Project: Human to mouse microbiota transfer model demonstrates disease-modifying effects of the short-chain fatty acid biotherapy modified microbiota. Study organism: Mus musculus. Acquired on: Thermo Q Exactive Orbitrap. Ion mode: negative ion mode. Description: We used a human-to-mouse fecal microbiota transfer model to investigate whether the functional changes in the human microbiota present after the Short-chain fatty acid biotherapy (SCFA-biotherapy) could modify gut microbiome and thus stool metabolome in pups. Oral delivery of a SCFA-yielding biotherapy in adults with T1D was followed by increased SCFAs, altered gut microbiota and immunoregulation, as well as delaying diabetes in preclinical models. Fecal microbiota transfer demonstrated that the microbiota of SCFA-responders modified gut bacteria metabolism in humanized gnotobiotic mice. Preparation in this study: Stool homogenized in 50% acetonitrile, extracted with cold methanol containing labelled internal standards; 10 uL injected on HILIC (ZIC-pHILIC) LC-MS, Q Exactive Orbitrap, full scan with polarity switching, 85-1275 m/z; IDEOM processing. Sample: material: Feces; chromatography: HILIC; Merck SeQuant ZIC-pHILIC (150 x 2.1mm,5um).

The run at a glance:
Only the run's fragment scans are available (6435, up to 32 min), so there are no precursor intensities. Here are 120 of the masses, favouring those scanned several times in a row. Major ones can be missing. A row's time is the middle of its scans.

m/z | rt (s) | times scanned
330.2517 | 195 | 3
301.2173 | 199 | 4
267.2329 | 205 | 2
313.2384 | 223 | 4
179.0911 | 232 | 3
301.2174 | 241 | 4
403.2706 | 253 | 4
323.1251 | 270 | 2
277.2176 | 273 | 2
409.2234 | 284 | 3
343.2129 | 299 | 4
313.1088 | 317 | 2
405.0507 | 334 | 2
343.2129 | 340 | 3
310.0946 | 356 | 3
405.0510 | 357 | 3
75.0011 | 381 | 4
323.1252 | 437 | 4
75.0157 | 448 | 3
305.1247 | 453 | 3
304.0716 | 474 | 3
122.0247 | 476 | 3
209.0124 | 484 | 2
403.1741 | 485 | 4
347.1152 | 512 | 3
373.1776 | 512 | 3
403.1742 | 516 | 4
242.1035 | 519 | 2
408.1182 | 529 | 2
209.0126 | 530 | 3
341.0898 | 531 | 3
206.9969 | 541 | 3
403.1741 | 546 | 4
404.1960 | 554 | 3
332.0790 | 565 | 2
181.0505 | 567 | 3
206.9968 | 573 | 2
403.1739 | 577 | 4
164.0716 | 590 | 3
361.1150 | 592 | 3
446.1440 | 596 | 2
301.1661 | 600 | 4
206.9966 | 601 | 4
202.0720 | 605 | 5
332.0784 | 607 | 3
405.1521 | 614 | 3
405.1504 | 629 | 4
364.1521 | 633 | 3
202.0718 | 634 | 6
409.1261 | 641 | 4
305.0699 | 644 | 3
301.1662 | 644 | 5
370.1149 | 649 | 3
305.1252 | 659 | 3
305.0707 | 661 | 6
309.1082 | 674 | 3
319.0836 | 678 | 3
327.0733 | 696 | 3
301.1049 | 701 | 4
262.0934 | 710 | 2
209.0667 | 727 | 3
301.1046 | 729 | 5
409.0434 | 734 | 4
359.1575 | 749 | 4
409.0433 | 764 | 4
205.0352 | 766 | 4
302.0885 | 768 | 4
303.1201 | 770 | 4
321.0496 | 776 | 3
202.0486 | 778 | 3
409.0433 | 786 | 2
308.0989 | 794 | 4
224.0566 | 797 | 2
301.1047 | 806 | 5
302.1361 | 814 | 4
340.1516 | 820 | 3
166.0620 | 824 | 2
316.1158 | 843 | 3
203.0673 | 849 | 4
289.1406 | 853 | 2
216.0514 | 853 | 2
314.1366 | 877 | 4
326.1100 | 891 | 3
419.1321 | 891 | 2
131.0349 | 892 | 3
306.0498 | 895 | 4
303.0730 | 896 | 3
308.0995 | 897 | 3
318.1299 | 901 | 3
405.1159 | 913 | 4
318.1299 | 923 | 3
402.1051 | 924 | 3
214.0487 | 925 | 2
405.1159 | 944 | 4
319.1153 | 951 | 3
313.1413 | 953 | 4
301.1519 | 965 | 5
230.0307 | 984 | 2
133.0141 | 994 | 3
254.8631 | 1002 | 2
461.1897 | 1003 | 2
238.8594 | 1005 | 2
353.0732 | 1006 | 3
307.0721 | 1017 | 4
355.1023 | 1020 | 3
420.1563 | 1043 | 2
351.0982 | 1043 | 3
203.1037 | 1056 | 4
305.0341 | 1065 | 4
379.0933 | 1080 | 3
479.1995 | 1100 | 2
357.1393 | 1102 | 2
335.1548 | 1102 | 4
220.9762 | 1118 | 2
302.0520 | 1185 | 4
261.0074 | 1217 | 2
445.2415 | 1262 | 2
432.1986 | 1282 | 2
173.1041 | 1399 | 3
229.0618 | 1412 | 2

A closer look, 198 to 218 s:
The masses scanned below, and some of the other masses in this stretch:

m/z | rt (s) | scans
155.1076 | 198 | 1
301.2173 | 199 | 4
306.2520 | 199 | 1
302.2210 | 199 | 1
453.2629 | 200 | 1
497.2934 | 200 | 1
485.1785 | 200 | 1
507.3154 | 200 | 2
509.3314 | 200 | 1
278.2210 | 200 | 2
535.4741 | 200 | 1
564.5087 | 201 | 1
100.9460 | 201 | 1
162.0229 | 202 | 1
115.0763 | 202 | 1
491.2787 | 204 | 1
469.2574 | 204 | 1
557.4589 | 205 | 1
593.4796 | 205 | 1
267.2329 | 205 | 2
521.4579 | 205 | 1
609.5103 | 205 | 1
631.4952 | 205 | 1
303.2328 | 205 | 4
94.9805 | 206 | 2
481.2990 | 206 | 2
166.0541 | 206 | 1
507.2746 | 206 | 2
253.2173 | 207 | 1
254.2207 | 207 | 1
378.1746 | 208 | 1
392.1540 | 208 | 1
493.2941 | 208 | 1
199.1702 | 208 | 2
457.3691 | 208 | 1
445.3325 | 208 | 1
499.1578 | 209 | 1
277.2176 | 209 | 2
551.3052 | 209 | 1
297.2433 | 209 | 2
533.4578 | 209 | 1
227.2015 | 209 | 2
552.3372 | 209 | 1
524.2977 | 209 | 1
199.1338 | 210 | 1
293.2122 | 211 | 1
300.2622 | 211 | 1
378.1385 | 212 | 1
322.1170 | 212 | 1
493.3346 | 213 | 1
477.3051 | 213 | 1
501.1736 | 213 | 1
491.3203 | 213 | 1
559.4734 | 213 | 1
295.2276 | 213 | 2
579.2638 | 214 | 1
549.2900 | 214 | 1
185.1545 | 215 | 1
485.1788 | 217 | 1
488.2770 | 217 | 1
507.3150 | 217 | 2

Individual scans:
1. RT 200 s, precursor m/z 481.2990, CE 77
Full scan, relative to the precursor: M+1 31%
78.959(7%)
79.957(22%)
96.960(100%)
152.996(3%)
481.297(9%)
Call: Ion formula probably C27H45O5S-. This spectrum alone may not be enough to confirm it. (p = 0.73).
Possible structures for C27H46O5S [M-H]- (probability): 21% larsucosterol, CC(CCCC(C)(C)O)C1CCC2C3CC=C4CC(OS(=O)(=O)O)CCC4(C)C3CCC12C | 5% CC(C)CCCC(C)C1CCC2C3CC4OC45CC(OS(=O)(=O)O)CCC5(C)C3CCC12C | 4% hydroxycholesterol 24-sulfate, CC(C)C(CCC(C)C1CCC2C3CC=C4CC(O)CCC4(C)C3CCC12C)OS(=O)(=O)O | 70% other
Peaks: 96.960: HO4S- | 481.297: C27H45O5S- precursor

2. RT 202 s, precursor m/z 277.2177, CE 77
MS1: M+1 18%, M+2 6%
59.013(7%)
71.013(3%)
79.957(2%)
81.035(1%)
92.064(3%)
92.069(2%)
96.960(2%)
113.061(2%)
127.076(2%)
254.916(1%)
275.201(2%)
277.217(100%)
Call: Likely formula C18H30O2 ([M-H]-, ion C18H29O2-). (p = 0.93). Likely class: Fatty Acyls.
Peaks: 59.013: C2H3O2- | 71.013: C3H3O2- | 81.035: C5H5O- | 92.064: C7H8-• | 113.061: C6H9O2- | 127.076: C7H11O2- | 277.217: C18H29O2- precursor

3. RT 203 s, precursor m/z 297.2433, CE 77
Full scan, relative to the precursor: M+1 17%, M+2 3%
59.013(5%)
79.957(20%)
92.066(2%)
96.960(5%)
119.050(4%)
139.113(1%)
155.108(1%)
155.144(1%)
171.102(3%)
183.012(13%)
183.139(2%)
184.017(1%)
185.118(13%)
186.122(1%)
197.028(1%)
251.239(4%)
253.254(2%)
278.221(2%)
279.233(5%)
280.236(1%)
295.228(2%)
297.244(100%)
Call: Composition C18H33O3-; not identified further.

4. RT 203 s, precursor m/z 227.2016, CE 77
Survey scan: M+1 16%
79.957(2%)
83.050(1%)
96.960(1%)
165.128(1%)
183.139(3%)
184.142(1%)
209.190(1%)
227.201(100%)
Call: Composition C14H27O2-; not identified further. Possibly formed in the source. (p = 1.00).
Peaks: 83.050: C5H7O- | 165.128: C11H17O- | 183.139: C11H19O2- (C3H8 lost) | 209.190: C14H25O- (H2O lost) | 227.201: C14H27O2- precursor

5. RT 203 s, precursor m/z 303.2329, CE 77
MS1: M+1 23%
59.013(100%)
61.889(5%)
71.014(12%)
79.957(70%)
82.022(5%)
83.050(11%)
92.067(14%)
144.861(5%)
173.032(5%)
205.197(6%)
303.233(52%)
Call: Likely formula C20H32O2 ([M-H]-, ion C20H31O2-). (p = 0.95). Likely class: Fatty Acyls.
Peaks: 59.013: C2H3O2- | 71.014: C3H3O2- | 83.050: C5H7O- | 205.197: C15H25- (C5H6O2 lost) | 303.233: C20H31O2- precursor

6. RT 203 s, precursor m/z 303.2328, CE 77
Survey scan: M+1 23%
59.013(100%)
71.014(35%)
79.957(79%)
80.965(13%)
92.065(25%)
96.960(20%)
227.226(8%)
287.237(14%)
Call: Probably FA 20:4, C20H32O2, as [M-H]-.

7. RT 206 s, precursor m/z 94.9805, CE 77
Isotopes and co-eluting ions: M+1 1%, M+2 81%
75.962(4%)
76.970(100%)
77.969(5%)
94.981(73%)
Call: Likely inorganic or metal-containing ion. A better scan would help confirm this. (p = 0.78)

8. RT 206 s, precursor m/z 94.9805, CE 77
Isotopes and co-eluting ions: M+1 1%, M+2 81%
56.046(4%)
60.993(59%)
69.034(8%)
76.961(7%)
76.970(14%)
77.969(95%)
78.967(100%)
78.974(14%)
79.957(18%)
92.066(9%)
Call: Likely inorganic or metal-containing ion. (p = 0.80)

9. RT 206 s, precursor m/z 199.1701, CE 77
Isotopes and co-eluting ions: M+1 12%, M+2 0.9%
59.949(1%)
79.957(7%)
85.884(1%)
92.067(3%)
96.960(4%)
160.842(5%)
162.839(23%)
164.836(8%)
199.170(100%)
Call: Ion formula probably C12H23O2-.

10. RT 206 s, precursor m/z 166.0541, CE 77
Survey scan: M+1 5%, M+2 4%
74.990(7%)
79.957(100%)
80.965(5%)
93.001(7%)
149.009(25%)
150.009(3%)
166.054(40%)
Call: Formula only (level 4): C5H13NO3S, [M-H]-.
Peaks: 74.990: C2H3OS- (C3H9NO2 lost) | 80.965: HO3S- (C5H11N lost) | 93.001: C2H5O2S- (C3H7NO lost) | 166.054: C5H12NO3S- precursor

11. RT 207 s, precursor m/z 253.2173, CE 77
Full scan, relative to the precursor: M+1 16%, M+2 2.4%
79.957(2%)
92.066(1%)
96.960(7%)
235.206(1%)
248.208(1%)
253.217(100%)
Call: Composition C16H29O2-; not identified further.

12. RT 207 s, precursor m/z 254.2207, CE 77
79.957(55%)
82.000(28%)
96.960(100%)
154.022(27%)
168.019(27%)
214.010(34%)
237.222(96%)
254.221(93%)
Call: Composition C16H29O2-; not identified further. What was isolated is the M+1 isotope of that ion.

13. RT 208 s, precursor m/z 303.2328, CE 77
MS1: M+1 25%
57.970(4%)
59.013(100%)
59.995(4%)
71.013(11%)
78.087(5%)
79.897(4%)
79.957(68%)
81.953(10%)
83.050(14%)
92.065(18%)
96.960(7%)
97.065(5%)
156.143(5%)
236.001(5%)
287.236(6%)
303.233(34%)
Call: Probably FA 20:4, C20H32O2, as [M-H]-. (p = 0.72).
Peaks: 59.013: C2H3O2- | 71.013: C3H3O2- | 83.050: C5H7O- | 97.065: C6H9O- | 303.233: C20H31O2- precursor

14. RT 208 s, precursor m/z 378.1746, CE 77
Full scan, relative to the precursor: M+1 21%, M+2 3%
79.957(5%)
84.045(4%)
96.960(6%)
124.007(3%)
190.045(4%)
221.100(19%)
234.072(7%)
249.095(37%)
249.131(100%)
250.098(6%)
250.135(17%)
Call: Likely formula C20H29NO4S ([M-H]-, ion C20H28NO4S-). (p = 0.88).
Peaks: 96.960: HO4S- | 221.100: C13H17OS- | 249.095: C14H17O2S- | 249.131: C15H21OS-

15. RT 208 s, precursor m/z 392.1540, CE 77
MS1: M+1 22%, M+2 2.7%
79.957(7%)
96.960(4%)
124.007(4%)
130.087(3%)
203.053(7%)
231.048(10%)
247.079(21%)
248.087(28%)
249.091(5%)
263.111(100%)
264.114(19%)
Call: Precursor loses C5H7NO3 to 263.111. Tentative formulas, best first: C20H26NO5S-, score 0.89. The first would be C20H27NO5S as [M-H]-. Under C20H26NO5S-: fragments: 263.111 C15H19O2S-, 247.079 C14H15O2S-, 231.048 C13H11O2S-, 203.053 C12H11OS-, 96.960 HO4S-.

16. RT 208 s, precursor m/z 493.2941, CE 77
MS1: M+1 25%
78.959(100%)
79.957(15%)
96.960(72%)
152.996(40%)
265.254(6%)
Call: A weak lead: LPG O-18:2, C24H47O8P, [M-H]-. (p = 0.68).
Peaks: 78.959: O3P- | 152.996: C3H6O5P- | 265.254: C18H33O-

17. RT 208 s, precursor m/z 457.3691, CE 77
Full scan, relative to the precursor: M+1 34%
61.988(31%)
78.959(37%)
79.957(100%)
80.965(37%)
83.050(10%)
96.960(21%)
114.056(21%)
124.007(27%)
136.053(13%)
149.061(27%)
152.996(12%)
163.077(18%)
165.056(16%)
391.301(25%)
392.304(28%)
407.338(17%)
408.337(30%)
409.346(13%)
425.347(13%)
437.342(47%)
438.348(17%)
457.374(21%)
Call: Composition C30H49O3-; not identified further. Some main peaks are unassigned, so the spectrum may be mixed.

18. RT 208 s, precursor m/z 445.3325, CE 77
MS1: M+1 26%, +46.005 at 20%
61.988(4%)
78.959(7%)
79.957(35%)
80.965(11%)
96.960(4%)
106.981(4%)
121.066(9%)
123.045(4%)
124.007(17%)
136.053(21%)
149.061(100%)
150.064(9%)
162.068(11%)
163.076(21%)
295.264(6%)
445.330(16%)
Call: Likely formula C28H46O4 ([M-H]-, ion C28H45O4-). (p = 0.99). Likely class: Prenol lipids.
Peaks: 121.066: C8H9O- | 123.045: C7H7O2- | 136.053: C8H8O2-• | 149.061: C9H9O2- | 162.068: C10H10O2-• | 163.076: C10H11O2- | 295.264: C19H35O2- | 445.330: C28H45O4- precursor

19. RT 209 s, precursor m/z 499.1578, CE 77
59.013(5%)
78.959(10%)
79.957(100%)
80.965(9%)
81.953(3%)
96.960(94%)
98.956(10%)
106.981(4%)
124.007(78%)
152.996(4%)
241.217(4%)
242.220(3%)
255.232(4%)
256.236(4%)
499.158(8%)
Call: Low-mass fragments fit 59.013 C2H3O2-. Tentative formulas, best first: C22H31N2O7S2-, score 0.17. The spectrum may be mixed.

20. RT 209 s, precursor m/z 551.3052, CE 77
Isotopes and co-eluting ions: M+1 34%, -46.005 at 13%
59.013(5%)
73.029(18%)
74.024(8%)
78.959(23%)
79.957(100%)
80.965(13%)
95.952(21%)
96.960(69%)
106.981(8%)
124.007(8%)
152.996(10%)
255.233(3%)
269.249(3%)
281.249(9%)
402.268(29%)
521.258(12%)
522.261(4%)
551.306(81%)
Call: Low-mass fragments fit 74.024 C2H4NO2-, 73.029 C3H5O2-, 59.013 C2H3O2-.

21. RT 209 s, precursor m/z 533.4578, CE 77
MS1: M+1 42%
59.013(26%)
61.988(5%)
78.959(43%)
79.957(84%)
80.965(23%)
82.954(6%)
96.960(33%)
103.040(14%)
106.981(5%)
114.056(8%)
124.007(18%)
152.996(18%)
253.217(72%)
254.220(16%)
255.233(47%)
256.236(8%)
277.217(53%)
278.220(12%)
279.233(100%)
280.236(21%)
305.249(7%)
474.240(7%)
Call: Ion formula probably C34H61O4-. (p = 0.84).
Peaks: 59.013: C2H3O2- | 103.040: C4H7O3- | 253.217: C16H29O2- | 255.233: C16H31O2- | 277.217: C18H29O2- | 279.233: C18H31O2- | 305.249: C20H33O2-

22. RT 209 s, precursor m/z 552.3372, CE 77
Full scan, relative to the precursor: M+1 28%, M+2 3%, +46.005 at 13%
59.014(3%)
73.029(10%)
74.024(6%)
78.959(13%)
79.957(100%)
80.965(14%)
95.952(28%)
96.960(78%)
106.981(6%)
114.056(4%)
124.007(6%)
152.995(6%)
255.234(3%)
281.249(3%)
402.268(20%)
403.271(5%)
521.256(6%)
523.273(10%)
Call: Tentative formulas, best first: C30H50NO6S-, score 0.50. The first would be C30H51NO6S as [M-H]-. Under C30H50NO6S-: peaks explained: 402.268 C21H40NO4S-, 124.007 C2H6NO3S-, 114.056 C5H8NO2-, 106.981 C2H3O3S-, 96.960 HO4S-, 80.965 HO3S-, 74.024 C2H4NO2-, 73.029 C3H5O2-.

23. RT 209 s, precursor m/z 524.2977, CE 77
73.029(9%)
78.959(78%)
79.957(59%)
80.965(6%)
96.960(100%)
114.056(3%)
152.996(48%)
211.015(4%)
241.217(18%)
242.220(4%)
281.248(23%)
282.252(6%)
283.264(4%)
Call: Composition C24H47NO9P-; not identified further. (p = 0.97) Likely class: Glycerophospholipids. The spectrum may be mixed.
Peaks: 73.029: C3H5O2- | 78.959: O3P- | 152.996: C3H6O5P- | 241.217: C15H29O2- | 281.248: C18H33O2-

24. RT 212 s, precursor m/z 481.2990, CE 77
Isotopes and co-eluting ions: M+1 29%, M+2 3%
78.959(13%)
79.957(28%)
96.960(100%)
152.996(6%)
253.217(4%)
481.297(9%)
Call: Likely formula C27H46O5S ([M-H]-, ion C27H45O5S-). (p = 0.97). Likely class: Steroids and steroid derivatives.
Possible structures for C27H46O5S [M-H]- (probability): 45% larsucosterol, CC(CCCC(C)(C)O)C1CCC2C3CC=C4CC(OS(=O)(=O)O)CCC4(C)C3CCC12C | 7% CC(C)CCCC(C)C1CCC2C3CC4OC45CC(OS(=O)(=O)O)CCC5(C)C3CCC12C | 5% hydroxycholesterol 3-sulfate, CC(C)C(O)CCC(C)C1CCC2C3CC=C4CC(OS(=O)(=O)O)CCC4(C)C3CCC12C | 4% hydroxycholesterol 24-sulfate, CC(C)C(CCC(C)C1CCC2C3CC=C4CC(O)CCC4(C)C3CCC12C)OS(=O)(=O)O | 4% CC(C)CCCC(C)C1CCC2C3C(O)C=C4CC(OS(=O)(=O)O)CCC4(C)C3CCC12C | 35% other
Peaks: 96.960: HO4S- | 481.297: C27H45O5S- precursor

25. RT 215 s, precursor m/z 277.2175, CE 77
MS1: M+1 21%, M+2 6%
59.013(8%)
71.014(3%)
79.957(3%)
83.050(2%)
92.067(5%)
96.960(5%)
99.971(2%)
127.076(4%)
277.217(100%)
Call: Likely formula C18H30O2 ([M-H]-, ion C18H29O2-). (p = 0.97). Likely class: Fatty Acyls.
Peaks: 59.013: C2H3O2- | 71.014: C3H3O2- | 83.050: C5H7O- | 127.076: C7H11O2- | 277.217: C18H29O2- precursor

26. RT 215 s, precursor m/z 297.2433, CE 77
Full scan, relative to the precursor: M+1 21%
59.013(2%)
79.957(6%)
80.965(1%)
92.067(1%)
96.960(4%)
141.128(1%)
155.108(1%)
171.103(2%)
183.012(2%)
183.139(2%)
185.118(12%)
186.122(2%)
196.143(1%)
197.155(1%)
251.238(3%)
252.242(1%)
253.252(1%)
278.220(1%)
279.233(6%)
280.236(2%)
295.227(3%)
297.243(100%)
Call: Composition C18H33O3-; not identified further. (p = 1.00). Likely class: Fatty Acyls.
Peaks: 59.013: C2H3O2- | 141.128: C9H17O- | 155.108: C9H15O2- | 171.103: C9H15O3- | 183.139: C11H19O2- | 185.118: C10H17O3- | 197.155: C12H21O2- | 251.238: C17H31O- (CH2O2 lost) | 253.252: C17H33O- (CO2 lost) | 279.233: C18H31O2- (H2O lost) | 297.243: C18H33O3- precursor

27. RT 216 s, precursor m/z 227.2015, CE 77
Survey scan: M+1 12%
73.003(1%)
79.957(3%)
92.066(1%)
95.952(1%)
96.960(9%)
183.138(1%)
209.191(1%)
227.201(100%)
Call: Composition C14H27O2-; not identified further. Possibly formed in the source.

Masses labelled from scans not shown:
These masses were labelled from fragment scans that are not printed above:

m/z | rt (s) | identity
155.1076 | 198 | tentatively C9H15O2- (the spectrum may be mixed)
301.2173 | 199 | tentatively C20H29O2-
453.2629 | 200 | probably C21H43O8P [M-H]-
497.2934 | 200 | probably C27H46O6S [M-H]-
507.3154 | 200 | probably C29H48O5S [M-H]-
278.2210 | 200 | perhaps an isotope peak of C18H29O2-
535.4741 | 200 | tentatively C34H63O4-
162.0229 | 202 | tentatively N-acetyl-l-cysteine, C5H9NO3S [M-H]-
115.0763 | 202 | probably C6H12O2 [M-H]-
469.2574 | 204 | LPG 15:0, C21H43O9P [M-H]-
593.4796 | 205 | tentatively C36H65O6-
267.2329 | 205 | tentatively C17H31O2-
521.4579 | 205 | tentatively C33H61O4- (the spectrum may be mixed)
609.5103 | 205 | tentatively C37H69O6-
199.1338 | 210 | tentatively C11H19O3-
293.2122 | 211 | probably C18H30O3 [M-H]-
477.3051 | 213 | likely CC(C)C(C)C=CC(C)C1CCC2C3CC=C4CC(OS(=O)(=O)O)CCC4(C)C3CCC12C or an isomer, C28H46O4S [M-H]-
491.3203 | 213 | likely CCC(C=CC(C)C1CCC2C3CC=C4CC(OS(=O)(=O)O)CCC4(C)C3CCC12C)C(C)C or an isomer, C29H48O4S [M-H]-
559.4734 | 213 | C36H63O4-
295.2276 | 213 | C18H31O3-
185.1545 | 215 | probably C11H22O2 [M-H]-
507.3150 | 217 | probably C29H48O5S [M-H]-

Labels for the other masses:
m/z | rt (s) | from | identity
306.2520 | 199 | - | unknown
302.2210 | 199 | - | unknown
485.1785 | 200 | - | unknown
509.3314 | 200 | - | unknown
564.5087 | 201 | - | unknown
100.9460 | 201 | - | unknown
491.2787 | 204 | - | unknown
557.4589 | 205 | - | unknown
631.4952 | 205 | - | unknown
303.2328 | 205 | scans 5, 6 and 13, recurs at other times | likely FA 20:4, C20H32O2 [M-H]- (perhaps background, or a peak's tail)
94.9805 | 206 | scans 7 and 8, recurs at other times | probably an inorganic or metal-containing ion (perhaps background, or a peak's tail)
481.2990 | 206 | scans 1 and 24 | probably C27H46O5S [M-H]-
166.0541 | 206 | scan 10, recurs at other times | probably C5H13NO3S [M-H]- (perhaps background, or a peak's tail)
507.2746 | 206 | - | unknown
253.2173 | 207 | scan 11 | probably C16H29O2-
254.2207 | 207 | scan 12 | perhaps an isotope peak of C16H29O2-
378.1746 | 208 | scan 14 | probably C20H29NO4S [M-H]-
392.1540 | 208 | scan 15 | unknown
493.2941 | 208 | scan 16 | tentatively LPG O-18:2, C24H47O8P [M-H]-
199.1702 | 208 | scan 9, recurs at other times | tentatively C12H23O2- (perhaps background, or a peak's tail)
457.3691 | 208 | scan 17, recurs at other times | probably C30H49O3- (the spectrum may be mixed) (perhaps background, or a peak's tail)
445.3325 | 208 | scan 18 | probably C28H46O4 [M-H]-
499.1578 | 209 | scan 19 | unknown
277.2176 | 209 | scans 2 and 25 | probably C18H30O2 [M-H]-
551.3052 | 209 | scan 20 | unknown
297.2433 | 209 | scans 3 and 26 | probably C18H33O3-
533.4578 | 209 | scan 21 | tentatively C34H61O4-
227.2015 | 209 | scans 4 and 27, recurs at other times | C14H27O2- (perhaps background, or a peak's tail)
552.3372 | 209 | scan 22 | unknown
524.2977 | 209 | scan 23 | C24H47NO9P- (the spectrum may be mixed)
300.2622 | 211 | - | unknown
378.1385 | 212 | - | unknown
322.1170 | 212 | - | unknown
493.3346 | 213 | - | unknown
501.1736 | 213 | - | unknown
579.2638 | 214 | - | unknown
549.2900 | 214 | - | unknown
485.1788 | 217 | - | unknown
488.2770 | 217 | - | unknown